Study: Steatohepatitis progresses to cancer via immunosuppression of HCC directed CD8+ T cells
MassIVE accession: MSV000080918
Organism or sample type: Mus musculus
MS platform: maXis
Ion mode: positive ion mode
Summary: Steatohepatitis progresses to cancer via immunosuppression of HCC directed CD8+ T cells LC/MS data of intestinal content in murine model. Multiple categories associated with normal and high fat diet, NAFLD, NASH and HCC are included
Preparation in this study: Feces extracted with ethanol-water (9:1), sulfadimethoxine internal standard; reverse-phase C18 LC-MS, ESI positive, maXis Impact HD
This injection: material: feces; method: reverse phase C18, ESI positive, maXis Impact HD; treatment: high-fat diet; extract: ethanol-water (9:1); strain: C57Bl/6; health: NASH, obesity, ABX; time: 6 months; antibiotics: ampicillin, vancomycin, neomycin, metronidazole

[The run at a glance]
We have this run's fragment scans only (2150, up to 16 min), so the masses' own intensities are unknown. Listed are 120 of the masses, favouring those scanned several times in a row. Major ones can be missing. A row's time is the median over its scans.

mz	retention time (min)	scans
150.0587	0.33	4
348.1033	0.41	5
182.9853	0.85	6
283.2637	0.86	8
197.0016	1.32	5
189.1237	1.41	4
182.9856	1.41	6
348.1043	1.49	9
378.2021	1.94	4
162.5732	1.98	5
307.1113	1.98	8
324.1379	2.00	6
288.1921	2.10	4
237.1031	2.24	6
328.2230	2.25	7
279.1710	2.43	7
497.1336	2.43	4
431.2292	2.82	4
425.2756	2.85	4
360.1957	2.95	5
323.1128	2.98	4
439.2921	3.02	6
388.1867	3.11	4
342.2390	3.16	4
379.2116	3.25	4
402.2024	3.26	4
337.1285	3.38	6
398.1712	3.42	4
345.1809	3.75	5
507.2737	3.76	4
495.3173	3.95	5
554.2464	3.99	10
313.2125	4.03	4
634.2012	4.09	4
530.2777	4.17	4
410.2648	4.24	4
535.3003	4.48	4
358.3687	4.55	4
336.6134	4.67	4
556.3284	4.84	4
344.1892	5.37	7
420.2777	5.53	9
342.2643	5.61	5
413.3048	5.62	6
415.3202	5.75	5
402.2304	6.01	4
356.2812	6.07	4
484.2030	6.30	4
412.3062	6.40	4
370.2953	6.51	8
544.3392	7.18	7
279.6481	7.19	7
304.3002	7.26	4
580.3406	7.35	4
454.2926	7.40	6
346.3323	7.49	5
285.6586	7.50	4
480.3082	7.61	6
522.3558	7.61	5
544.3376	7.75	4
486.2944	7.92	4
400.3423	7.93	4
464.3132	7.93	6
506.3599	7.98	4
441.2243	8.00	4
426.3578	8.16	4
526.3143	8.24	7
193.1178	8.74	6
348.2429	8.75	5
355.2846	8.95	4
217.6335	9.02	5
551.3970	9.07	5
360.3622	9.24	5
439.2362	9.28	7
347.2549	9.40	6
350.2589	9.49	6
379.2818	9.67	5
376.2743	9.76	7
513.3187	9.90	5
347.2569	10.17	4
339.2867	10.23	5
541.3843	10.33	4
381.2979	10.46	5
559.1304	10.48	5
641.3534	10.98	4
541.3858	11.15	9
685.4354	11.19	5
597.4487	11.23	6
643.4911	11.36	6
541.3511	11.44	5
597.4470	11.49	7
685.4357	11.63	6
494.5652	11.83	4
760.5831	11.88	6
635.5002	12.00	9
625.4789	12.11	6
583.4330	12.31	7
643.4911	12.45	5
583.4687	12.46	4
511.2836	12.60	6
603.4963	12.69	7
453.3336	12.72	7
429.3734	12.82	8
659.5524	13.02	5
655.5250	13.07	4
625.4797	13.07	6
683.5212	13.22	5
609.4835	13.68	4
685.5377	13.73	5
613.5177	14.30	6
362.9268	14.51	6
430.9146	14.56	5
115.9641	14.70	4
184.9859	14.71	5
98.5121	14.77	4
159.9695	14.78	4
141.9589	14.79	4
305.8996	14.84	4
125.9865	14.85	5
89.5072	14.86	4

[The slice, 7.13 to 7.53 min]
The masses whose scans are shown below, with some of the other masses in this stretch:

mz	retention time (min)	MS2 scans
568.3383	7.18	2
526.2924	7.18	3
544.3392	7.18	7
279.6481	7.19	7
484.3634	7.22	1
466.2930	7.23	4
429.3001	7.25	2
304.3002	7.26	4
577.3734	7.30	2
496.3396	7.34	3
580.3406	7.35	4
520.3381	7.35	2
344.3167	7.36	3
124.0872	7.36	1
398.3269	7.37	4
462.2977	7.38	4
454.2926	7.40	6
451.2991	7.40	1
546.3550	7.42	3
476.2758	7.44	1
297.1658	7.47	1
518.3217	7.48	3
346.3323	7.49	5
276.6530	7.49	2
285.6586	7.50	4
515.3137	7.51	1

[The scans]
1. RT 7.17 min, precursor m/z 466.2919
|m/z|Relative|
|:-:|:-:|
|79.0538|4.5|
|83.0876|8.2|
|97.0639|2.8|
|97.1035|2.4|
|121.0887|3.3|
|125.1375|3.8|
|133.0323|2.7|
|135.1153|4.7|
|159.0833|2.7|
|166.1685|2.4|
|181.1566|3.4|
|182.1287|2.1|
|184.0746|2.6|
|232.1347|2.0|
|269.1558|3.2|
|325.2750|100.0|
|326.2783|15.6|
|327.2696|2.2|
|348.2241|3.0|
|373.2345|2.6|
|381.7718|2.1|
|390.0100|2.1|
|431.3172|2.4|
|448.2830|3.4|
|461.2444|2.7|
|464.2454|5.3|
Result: Lipid: LPE 17:1 (C22H44NO7P, [M+H]+).
Peaks: 79.0538 = C6H7+; 135.1153 = C10H15+; 325.2750 = C20H37O3+ (loss of C2H8NO4P)

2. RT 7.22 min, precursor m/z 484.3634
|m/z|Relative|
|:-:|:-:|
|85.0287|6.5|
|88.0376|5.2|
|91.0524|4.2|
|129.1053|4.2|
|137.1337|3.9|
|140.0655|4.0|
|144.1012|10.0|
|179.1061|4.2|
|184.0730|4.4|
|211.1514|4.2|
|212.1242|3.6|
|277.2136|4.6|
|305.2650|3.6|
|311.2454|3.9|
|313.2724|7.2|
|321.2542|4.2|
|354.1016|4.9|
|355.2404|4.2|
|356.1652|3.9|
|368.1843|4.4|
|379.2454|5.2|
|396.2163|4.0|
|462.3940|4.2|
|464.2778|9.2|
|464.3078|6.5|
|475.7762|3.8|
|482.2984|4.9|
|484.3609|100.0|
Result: acylcarnitine; CAR 20:2;O2; C27H49NO6; [M+H]+.
Peaks: 85.0287 = C4H5O2+; 88.0376 = C3H6NO2+; 137.1337 = C10H17+; 144.1012 = C7H14NO2+; 179.1061 = C11H15O2+; 277.2136 = C18H29O2+; 313.2724 = C19H37O3+ (loss of C8H13NO3); 321.2542 = C24H33+; 484.3609 = C27H50NO6+ (precursor)

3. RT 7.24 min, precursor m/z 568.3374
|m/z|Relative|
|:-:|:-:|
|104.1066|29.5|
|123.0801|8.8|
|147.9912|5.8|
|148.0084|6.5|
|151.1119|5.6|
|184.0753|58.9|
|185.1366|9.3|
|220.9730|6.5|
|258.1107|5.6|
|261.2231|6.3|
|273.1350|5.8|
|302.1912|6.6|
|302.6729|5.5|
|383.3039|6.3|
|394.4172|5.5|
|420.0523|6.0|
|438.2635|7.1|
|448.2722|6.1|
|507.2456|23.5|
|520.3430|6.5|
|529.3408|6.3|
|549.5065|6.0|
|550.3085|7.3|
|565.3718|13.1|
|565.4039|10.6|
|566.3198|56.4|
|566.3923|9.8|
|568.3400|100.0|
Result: Fragments are those of a lysophosphatidylcholine. Mass fits LPC 22:6, C30H50NO7P, as [M+H]+. The chain is known only by its carbons and double bonds.
Peaks: 104.1066 = C5H14NO+; 123.0801 = C8H11O+; 151.1119 = C10H15O+; 184.0753 = C12H10NO+; 261.2231 = C18H29O+; 302.1912 = C22H24N+; 568.3400 = C30H51NO7P+ (precursor)

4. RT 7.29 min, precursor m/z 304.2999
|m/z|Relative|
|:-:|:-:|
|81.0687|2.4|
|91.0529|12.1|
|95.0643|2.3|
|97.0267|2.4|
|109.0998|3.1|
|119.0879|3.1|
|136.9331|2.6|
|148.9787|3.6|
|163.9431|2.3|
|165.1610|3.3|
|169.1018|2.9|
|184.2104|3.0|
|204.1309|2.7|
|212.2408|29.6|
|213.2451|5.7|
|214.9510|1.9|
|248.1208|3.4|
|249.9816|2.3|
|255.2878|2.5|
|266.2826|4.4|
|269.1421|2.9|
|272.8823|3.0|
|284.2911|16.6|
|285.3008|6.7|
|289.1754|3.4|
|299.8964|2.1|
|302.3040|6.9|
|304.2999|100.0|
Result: Ion formula probably C21H38N+.

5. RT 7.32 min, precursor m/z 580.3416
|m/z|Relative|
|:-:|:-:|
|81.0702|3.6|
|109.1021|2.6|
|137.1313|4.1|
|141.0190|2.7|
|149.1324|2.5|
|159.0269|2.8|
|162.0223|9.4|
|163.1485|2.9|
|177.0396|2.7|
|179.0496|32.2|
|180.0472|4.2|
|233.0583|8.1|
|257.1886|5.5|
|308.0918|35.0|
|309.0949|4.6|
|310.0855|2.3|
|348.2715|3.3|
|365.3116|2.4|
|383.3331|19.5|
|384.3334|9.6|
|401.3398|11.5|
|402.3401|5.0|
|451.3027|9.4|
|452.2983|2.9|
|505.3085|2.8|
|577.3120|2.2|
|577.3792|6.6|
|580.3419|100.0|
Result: Ion formula probably C30H50N3O6S+.
Ranked candidates for C30H49N3O6S [M+H]+: CC(C)=CCCC(C)=CCCC(C)=CCCC(C)=CCSCC(NC(=O)CCC(N)C(=O)O)C(=O)NCC(=O)O, p=24%; CC(C)=CCCC(C)=CCCC(C)=CCCC(C)=CCNC(CCC(=O)NC(CS)C(=O)NCC(=O)O)C(=O)O, p=22%; something else, p=54%
Peaks: 81.0702 = C6H9+; 109.1021 = C8H13+; 137.1313 = C10H17+; 141.0190 = C6H5O4+; 149.1324 = C11H17+; 159.0269 = C10H7S+; 162.0223 = C5H8NO3S+; 163.1485 = C12H19+; 177.0396 = C6H9O6+; 180.0472 = C9H10NOS+; 505.3085 = C28H45N2O4S+ (loss of C2H5NO2); 580.3419 = C30H50N3O6S+ (precursor)

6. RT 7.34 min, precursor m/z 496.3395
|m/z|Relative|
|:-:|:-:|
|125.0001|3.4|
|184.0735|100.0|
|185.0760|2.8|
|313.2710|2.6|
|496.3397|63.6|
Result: The ion is C24H51NO7P+. Class: Glycerophospholipids.
Peaks: 184.0735 = C5H15NO4P+; 496.3397 = C24H51NO7P+ (precursor)

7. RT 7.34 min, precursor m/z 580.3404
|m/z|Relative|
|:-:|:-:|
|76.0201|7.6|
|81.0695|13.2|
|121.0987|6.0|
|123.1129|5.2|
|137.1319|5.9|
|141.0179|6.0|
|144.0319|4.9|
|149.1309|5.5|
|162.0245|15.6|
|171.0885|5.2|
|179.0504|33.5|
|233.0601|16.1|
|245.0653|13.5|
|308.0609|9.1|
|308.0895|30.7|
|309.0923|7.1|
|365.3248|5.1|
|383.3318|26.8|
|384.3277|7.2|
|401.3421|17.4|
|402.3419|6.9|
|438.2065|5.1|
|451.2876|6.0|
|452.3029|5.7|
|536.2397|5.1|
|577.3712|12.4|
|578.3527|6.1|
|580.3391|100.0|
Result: Ion formula probably C30H50N3O6S+. This scan alone may not settle the call.
Ranked candidates for C30H49N3O6S [M+H]+: CC(C)=CCCC(C)=CCCC(C)=CCCC(C)=CCNC(CCC(=O)NC(CS)C(=O)NCC(=O)O)C(=O)O, p=24%; CC(C)=CCCC(C)=CCCC(C)=CCCC(C)=CCSCC(NC(=O)CCC(N)C(=O)O)C(=O)NCC(=O)O, p=14%; something else, p=62%
Peaks: 76.0201 = C2H6NS+; 81.0695 = C6H9+; 121.0987 = C4H13N2O2+; 137.1319 = C10H17+; 141.0179 = C6H5O4+; 149.1309 = C11H17+; 245.0653 = C14H13O2S+; 365.3248 = C24H45S+; 438.2065 = C21H32N3O5S+ (loss of C9H18O); 580.3391 = C30H50N3O6S+ (precursor)

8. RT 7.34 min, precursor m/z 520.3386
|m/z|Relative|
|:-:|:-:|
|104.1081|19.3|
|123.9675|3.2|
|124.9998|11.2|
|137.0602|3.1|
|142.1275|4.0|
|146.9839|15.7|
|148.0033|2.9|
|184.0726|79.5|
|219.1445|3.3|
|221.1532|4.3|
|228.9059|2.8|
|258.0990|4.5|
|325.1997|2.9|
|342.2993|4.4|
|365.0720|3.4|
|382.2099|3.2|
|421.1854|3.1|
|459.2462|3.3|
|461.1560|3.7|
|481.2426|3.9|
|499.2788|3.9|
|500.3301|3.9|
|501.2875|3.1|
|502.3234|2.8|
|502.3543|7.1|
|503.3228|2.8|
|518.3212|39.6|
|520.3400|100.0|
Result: A weak lead: LPC 18:2, C26H50NO7P, [M+H]+.
Peaks: 104.1081 = C5H14NO+; 124.9998 = C2H6O4P+; 146.9839 = C4H4O4P+; 184.0726 = C5H15NO4P+; 221.1532 = C14H21O2+; 342.2993 = C20H40NO3+ (loss of C6H11O4P); 520.3400 = C26H51NO7P+ (precursor)

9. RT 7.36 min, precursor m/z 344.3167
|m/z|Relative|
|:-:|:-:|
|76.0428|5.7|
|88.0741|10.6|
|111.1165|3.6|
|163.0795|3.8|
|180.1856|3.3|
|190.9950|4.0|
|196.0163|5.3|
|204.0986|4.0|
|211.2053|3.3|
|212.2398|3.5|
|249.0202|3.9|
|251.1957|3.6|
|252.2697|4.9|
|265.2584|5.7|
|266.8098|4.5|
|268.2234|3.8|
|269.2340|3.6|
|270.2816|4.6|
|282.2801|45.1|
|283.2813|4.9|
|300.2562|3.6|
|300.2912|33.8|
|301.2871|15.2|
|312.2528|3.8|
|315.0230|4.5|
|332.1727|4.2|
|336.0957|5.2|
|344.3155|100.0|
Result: Ion formula probably C20H42NO3+.
Ranked candidates for C20H41NO3 [M+H]+: N-[2-(2-hydroxyethoxy)ethyl]hexadecanamide, CCCCCCCCCCCCCCCC(=O)NCCOCCO, p=14%; something else, p=86%
Peaks: 88.0741 = C4H10NO+; 111.1165 = C8H15+; 211.2053 = C14H27O+ (loss of C6H15NO2); 252.2697 = C17H34N+ (loss of C3H8O3); 270.2816 = C17H36NO+ (loss of C3H6O2); 282.2801 = C18H36NO+ (loss of C2H6O2); 300.2562 = C17H34NO3+ (loss of C3H8); 300.2912 = C18H38NO2+ (loss of C2H4O); 344.3155 = C20H42NO3+ (precursor)

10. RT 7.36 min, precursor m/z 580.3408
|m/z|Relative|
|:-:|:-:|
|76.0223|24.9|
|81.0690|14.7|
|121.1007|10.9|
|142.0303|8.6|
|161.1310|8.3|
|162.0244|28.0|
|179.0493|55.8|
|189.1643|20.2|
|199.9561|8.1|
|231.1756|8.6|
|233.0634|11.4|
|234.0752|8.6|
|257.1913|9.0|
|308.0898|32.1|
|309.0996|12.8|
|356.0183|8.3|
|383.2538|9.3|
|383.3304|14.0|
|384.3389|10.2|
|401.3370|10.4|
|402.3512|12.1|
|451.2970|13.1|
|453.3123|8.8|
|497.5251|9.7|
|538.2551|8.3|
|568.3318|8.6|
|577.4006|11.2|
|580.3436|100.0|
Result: Ion formula probably C30H50N3O6S+. This scan alone may not settle the call.
Ranked candidates for C30H49N3O6S [M+H]+: CC(C)=CCCC(C)=CCCC(C)=CCCC(C)=CCNC(CCC(=O)NC(CS)C(=O)NCC(=O)O)C(=O)O, p=24%; CC(C)=CCCC(C)=CCCC(C)=CCCC(C)=CCSCC(NC(=O)CCC(N)C(=O)O)C(=O)NCC(=O)O, p=14%; something else, p=62%
Peaks: 76.0223 = C2H6NS+; 81.0690 = C6H9+; 121.1007 = C9H13+; 161.1310 = C12H17+; 189.1643 = C14H21+; 233.0634 = C13H13O2S+; 234.0752 = C12H12NO4+; 451.2970 = C25H43N2O3S+ (loss of C5H7NO3); 580.3436 = C30H50N3O6S+ (precursor)

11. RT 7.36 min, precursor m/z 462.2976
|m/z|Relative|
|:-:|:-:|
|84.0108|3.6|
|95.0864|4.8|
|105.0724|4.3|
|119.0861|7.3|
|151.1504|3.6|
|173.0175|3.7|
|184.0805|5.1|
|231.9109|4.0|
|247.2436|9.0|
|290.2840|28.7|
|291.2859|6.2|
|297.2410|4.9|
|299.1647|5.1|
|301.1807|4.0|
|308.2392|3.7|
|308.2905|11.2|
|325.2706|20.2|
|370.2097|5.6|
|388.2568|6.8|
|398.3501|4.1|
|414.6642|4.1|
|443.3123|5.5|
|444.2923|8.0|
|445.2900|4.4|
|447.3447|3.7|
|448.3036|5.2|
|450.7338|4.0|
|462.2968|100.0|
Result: Ion formula probably C23H45NO6P+. This scan alone may not settle the call.

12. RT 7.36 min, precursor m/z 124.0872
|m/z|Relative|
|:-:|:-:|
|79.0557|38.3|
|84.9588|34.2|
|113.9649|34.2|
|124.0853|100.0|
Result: Ion formula probably C6H10N3+.

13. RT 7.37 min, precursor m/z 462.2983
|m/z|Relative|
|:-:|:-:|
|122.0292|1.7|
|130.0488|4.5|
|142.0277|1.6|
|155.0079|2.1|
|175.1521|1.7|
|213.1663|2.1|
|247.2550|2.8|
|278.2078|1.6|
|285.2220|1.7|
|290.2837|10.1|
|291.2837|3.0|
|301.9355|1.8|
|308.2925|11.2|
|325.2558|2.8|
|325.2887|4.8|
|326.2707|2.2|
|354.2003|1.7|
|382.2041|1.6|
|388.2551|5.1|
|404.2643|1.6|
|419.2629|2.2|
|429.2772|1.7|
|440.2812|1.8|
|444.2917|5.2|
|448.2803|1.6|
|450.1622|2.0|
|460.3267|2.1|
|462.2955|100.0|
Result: A weak lead: LPE O-18:3, C23H44NO6P, [M+H]+. This scan alone may not settle the call.
Peaks: 130.0488 = C5H8NO3+; 285.2220 = C20H29O+; 290.2837 = C20H36N+ (loss of C3H9O6P); 308.2925 = C20H38NO+ (loss of C3H7O5P); 326.2707 = C19H36NO3+ (loss of C4H9O3P); 354.2003 = C15H33NO6P+ (loss of C8H12); 444.2917 = C23H43NO5P+ (loss of H2O); 448.2803 = C22H43NO6P+ (loss of CH2); 462.2955 = C23H45NO6P+ (precursor)

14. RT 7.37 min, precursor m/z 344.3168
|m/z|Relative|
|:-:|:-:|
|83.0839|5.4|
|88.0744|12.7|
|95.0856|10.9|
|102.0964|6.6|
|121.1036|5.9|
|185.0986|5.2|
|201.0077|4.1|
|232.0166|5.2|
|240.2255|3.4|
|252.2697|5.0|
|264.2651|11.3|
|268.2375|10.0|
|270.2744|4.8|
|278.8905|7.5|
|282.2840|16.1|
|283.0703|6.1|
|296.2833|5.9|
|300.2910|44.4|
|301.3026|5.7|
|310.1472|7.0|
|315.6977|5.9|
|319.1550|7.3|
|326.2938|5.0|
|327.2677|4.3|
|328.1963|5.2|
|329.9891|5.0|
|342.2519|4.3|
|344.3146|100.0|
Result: Ion formula probably C20H42NO3+.

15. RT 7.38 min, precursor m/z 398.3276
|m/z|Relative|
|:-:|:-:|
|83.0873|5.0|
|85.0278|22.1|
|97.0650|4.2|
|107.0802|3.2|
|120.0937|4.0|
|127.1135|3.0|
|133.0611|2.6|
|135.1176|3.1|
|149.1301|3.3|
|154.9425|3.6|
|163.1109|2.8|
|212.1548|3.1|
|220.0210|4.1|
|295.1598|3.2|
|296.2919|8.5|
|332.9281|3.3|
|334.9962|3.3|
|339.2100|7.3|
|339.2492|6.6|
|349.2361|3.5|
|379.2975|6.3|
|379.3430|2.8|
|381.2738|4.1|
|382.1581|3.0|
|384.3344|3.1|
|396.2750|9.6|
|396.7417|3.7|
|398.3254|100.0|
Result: Ion formula probably C23H44NO4+.

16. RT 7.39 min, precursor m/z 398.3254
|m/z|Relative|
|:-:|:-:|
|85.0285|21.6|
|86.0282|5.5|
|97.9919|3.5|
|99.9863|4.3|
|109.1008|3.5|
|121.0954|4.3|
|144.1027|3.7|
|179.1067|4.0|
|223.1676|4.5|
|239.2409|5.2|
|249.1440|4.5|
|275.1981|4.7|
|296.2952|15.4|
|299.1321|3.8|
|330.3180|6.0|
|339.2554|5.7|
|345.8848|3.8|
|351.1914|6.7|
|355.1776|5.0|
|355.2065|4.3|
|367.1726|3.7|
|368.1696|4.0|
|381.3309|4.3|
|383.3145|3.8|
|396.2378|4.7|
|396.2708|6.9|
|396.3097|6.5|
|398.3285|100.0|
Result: acylcarnitine; CAR 16:1; C23H43NO4; [M+H]+. The chain is known only by its carbons and double bonds.
Peaks: 85.0285 = C4H5O2+; 109.1008 = C8H13+; 144.1027 = C7H14NO2+; 179.1067 = C11H15O2+; 223.1676 = C14H23O2+ (loss of C9H21NO2); 296.2952 = C19H38NO+ (loss of C4H6O3); 339.2554 = C20H35O4+ (loss of C3H9N); 398.3285 = C23H44NO4+ (precursor)

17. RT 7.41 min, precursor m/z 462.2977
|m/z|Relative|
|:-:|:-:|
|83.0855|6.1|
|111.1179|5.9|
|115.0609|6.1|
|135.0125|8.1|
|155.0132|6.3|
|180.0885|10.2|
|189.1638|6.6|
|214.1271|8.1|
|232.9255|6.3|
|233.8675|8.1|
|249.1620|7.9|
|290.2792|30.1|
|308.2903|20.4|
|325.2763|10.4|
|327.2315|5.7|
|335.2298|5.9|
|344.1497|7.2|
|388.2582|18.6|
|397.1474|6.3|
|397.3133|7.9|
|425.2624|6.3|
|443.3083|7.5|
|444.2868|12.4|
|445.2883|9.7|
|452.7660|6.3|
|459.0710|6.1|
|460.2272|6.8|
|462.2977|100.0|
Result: Ion formula probably C23H45NO6P+. This scan alone may not settle the call.

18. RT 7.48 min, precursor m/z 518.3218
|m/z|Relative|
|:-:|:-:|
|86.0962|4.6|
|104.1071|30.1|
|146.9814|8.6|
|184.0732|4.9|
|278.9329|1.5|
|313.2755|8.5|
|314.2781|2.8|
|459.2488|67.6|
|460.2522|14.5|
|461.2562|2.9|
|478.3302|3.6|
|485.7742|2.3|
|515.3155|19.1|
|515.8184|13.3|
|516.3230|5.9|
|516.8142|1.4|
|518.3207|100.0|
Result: A weak lead: LPC 16:0, C24H50NO7P, [M+Na]+.
Peaks: 86.0962 = C5H12N+; 104.1071 = C5H14NO+; 146.9814 = C2H5NaO4P+; 313.2755 = C19H37O3+; 459.2488 = C21H41NaO7P+ (loss of C3H9N); 518.3207 = C24H50NNaO7P+ (precursor)

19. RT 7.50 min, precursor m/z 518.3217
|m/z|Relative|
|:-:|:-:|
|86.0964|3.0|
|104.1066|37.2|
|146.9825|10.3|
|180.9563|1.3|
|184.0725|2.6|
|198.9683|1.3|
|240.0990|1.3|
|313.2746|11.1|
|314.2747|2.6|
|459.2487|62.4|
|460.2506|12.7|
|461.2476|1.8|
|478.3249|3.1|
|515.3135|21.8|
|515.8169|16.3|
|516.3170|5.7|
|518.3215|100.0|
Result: A weak lead: LPC 16:0, C24H50NO7P, [M+Na]+.
Peaks: 86.0964 = C5H12N+; 104.1066 = C5H14NO+; 313.2746 = C19H37O3+; 459.2487 = C21H41NaO7P+ (loss of C3H9N); 518.3215 = C24H50NNaO7P+ (precursor)

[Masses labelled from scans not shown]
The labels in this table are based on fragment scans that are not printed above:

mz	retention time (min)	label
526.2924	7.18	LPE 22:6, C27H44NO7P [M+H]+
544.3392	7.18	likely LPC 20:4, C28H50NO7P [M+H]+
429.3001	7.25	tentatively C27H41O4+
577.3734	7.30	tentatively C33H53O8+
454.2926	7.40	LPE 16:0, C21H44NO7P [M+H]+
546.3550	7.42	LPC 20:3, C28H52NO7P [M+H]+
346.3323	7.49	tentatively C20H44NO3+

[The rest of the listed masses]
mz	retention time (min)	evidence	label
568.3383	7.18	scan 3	LPC 22:6, C30H50NO7P [M+H]+
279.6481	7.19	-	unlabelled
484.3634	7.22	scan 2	CAR 20:2;O2, C27H49NO6 [M+H]+
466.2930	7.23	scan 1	LPE 17:1, C22H44NO7P [M+H]+
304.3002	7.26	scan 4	tentatively C21H38N+
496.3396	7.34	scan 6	C24H51NO7P+
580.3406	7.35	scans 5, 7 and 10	tentatively C30H50N3O6S+
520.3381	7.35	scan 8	tentatively LPC 18:2, C26H50NO7P [M+H]+
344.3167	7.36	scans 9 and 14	tentatively C20H42NO3+
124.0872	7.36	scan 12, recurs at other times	tentatively C6H10N3+ (perhaps background, or a peak's tail)
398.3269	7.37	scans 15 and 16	CAR 16:1, C23H43NO4 [M+H]+
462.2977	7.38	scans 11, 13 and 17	tentatively LPE O-18:3, C23H44NO6P [M+H]+
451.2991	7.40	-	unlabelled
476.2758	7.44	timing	probably [M+Na]+ of the molecule that gives 454.2926 (LPE 16:0)
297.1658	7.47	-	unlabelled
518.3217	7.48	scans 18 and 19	tentatively LPC 16:0, C24H50NO7P [M+Na]+
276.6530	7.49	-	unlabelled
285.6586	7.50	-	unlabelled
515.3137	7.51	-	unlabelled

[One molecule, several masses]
- At 7.40 min, 2 masses probably come from one molecule, LPE 16:0 (C21H44NO7P): 454.2926 [M+H]+ and 476.2758 [M+Na]+.